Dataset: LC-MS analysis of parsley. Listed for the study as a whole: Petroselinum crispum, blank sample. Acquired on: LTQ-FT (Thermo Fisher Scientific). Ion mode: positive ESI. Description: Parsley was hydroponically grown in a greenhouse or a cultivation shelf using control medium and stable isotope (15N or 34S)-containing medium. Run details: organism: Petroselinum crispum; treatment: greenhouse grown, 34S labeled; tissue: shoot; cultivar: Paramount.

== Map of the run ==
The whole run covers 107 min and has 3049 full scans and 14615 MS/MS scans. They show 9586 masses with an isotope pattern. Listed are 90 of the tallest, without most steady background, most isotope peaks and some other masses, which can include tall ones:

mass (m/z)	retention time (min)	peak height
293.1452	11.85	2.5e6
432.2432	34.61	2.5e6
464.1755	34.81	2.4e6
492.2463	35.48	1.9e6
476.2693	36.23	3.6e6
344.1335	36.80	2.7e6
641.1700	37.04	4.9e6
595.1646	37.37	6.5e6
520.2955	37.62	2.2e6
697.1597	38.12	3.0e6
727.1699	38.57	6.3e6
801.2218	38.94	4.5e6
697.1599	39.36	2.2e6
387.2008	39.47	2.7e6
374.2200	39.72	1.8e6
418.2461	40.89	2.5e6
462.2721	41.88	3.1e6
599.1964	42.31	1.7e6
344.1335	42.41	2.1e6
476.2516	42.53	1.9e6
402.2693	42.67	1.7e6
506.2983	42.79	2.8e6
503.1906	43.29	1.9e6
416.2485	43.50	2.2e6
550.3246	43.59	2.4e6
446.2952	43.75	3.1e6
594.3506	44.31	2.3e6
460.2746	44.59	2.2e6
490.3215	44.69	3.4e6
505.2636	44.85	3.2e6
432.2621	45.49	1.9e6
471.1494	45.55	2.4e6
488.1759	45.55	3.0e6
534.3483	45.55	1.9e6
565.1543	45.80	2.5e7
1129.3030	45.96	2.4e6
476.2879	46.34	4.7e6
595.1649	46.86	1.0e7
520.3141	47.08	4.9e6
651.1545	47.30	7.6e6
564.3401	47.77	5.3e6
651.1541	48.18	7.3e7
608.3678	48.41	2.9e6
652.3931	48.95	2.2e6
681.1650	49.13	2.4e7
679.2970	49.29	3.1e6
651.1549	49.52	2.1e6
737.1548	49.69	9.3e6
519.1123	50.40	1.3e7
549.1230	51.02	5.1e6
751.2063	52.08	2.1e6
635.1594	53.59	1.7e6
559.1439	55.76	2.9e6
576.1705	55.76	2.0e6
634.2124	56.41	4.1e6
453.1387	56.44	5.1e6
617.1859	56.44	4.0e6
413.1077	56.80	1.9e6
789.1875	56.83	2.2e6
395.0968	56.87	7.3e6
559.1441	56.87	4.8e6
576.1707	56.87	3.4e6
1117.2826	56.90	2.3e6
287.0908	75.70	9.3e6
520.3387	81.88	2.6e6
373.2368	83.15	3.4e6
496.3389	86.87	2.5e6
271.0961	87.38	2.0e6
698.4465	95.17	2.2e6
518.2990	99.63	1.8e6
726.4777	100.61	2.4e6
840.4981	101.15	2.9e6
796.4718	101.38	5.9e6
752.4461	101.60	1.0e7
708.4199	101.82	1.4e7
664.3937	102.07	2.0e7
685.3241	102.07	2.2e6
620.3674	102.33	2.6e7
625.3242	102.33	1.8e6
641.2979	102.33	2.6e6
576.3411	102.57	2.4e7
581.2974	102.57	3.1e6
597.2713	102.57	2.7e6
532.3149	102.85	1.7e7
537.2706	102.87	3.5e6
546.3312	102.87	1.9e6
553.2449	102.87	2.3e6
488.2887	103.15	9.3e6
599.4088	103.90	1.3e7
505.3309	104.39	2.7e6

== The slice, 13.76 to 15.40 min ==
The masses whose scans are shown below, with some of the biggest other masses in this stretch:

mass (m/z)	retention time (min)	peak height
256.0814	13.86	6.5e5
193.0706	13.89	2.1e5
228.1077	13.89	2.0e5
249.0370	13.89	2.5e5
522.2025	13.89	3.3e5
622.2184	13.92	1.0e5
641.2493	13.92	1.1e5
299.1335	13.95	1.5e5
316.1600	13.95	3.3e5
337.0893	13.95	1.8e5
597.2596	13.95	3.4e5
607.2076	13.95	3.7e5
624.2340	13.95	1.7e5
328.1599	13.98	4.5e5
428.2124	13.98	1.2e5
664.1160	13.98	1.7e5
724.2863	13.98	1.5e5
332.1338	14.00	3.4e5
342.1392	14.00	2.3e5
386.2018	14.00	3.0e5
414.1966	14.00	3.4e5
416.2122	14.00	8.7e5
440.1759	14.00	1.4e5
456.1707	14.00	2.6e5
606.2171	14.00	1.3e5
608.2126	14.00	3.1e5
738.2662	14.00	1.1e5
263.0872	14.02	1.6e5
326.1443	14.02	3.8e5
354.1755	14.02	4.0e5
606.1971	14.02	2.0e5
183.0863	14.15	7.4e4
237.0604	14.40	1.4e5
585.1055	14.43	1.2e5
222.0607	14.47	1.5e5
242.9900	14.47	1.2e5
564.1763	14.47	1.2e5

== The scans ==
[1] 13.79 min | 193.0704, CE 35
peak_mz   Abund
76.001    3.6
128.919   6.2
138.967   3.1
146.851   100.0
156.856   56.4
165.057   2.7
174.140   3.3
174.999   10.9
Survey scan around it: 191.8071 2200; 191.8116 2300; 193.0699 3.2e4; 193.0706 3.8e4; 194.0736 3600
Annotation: The ion is C7H13O6+. A better scan would help confirm this. Some main peaks are unassigned, so the spectrum may be mixed.

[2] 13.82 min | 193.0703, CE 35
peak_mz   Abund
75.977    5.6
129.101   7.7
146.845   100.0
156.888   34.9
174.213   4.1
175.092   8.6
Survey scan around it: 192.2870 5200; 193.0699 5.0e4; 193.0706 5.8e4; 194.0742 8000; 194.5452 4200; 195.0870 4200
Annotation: The ion is C7H13O6+. A better scan would help confirm this. Some main peaks are unassigned, so the spectrum may be mixed. The spectrum may be mixed.

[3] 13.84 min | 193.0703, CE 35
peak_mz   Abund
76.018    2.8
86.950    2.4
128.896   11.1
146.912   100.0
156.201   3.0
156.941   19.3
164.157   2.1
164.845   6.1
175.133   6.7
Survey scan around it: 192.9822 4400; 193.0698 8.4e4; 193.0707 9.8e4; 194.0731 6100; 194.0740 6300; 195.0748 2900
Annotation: The ion is C7H13O6+. A better scan would help confirm this. Some main peaks are unassigned, so the spectrum may be mixed. The spectrum may be mixed.

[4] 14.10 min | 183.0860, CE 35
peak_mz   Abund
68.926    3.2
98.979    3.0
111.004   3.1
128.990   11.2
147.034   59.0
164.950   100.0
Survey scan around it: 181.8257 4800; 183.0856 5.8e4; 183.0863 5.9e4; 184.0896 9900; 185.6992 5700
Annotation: The ion is C6H15O6+. A better scan would help confirm this. Some main peaks are unassigned, so the spectrum may be mixed. The spectrum may be mixed.

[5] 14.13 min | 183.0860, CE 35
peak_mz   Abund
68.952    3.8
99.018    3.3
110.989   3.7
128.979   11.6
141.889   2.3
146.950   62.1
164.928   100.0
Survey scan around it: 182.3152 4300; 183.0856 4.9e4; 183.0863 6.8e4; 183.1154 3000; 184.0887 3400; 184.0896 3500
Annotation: Best ion formula, uncertain: C6H15O6+. Some main peaks are unassigned, so the spectrum may be mixed.

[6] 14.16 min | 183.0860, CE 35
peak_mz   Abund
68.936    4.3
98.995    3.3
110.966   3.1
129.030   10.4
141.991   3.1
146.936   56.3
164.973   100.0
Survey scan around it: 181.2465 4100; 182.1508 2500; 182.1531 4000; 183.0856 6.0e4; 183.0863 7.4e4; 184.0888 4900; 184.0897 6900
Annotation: The ion is C6H15O6+. A better scan would help confirm this. Some main peaks are unassigned, so the spectrum may be mixed.

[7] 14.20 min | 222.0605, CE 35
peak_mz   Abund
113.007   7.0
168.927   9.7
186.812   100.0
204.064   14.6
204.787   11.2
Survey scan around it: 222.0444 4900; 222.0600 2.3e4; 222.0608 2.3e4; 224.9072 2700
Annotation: Best ion formula, uncertain: C7H12NO7+. A better scan would help confirm this. Some main peaks are unassigned, so the spectrum may be mixed. The spectrum may be mixed.

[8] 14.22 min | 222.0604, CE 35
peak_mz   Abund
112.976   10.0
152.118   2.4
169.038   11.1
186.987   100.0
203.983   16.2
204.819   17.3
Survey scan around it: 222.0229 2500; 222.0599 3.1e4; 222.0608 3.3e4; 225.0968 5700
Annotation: Best ion formula, uncertain: C7H12NO7+. A better scan would help confirm this. Some main peaks are unassigned, so the spectrum may be mixed. The spectrum may be mixed.

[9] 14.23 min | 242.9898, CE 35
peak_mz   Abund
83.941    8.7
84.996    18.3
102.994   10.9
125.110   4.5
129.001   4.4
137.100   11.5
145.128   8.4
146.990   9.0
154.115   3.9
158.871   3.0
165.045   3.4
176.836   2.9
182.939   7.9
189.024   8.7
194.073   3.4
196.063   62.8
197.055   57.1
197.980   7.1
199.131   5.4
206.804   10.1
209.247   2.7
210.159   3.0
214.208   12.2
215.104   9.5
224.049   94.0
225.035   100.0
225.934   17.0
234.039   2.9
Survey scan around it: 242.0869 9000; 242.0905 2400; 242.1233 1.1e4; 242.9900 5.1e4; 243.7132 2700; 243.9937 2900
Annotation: Best ion formula, uncertain: C7H8KO7+. This ion alone may not settle the call. Some main peaks are unassigned, so the spectrum may be mixed.

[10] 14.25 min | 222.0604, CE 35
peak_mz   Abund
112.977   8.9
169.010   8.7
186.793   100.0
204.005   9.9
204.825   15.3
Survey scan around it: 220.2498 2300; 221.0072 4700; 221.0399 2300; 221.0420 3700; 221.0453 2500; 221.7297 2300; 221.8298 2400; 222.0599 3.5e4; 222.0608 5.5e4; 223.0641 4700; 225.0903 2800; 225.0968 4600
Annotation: Best ion formula, uncertain: C7H12NO7+. A better scan would help confirm this. Some main peaks are unassigned, so the spectrum may be mixed.

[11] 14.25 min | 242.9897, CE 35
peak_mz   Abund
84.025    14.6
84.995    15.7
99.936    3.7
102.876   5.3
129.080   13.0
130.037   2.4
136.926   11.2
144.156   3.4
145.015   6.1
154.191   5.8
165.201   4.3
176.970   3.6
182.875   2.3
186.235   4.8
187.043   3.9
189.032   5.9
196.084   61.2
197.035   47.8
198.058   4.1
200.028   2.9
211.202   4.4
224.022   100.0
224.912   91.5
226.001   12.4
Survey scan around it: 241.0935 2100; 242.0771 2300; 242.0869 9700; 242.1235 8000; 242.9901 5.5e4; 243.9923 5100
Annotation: Best ion formula, uncertain: C7H8KO7+. This ion alone may not settle the call. Some main peaks are unassigned, so the spectrum may be mixed.

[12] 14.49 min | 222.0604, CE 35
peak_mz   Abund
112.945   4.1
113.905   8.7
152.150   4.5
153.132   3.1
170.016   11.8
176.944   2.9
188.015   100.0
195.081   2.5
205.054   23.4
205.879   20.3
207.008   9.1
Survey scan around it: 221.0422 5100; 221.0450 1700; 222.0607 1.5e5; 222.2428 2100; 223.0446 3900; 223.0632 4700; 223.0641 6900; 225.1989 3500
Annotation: Best ion formula, uncertain: C7H12NO7+. A better scan would help confirm this. Some main peaks are unassigned, so the spectrum may be mixed.

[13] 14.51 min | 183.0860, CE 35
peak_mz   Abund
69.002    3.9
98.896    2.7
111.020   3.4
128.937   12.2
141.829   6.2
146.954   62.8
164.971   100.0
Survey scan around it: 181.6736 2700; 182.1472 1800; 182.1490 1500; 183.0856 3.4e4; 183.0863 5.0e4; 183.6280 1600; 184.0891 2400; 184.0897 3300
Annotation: The ion is C6H15O6+. A better scan would help confirm this. Some main peaks are unassigned, so the spectrum may be mixed.

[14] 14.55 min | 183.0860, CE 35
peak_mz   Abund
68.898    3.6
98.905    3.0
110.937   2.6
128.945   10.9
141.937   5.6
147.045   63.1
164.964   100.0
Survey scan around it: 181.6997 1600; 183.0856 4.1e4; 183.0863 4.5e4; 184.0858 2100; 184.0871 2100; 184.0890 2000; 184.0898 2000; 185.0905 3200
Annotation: The ion is C6H15O6+. A better scan would help confirm this. Some main peaks are unassigned, so the spectrum may be mixed. The spectrum may be mixed.

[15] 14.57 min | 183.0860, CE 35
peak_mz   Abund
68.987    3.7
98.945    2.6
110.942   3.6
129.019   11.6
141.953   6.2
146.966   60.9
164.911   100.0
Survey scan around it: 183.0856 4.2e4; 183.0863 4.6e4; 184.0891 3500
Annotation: The ion is C6H15O6+. A better scan would help confirm this. Some main peaks are unassigned, so the spectrum may be mixed. The spectrum may be mixed.

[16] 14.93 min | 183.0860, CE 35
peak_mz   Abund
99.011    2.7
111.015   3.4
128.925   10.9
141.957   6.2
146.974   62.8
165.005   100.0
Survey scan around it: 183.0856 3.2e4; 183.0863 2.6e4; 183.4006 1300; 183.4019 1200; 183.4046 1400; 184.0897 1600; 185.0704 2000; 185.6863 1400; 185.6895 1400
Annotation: Best ion formula, uncertain: C6H15O6+. Some main peaks are unassigned, so the spectrum may be mixed.

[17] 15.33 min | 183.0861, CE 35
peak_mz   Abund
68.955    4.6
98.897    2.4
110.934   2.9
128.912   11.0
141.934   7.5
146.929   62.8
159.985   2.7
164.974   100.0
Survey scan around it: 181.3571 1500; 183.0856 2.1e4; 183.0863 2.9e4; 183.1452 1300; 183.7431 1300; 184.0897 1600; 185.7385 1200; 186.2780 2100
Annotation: Best ion formula, uncertain: C6H15O6+. Some main peaks are unassigned, so the spectrum may be mixed.

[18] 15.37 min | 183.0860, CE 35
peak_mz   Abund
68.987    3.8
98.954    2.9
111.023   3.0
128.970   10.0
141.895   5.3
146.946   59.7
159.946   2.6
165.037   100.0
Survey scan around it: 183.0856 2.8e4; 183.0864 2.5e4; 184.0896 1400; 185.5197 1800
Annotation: Best ion formula, uncertain: C6H15O6+. Some main peaks are unassigned, so the spectrum may be mixed.

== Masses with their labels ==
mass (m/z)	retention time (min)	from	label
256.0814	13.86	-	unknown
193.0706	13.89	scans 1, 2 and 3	probably C7H13O6+ (the spectrum may be mixed)
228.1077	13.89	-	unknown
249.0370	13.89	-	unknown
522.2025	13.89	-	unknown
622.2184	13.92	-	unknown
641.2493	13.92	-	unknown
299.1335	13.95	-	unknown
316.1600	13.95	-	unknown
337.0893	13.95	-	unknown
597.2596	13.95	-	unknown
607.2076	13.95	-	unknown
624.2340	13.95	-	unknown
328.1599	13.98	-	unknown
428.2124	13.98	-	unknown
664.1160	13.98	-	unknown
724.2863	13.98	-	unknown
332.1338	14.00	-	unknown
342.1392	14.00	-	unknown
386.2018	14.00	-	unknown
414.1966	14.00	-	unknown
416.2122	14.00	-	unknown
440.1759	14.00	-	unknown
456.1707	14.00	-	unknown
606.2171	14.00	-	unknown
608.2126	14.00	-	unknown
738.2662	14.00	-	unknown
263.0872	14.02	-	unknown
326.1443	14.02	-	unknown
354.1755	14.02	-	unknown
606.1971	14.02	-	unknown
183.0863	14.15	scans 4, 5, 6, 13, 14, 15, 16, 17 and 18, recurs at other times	probably C6H15O6+ (the spectrum may be mixed) (perhaps background, or a peak's tail)
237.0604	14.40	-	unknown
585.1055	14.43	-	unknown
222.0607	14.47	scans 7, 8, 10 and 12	tentatively C7H12NO7+ (the spectrum may be mixed)
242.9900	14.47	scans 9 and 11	tentatively C7H8KO7+ (the spectrum may be mixed)
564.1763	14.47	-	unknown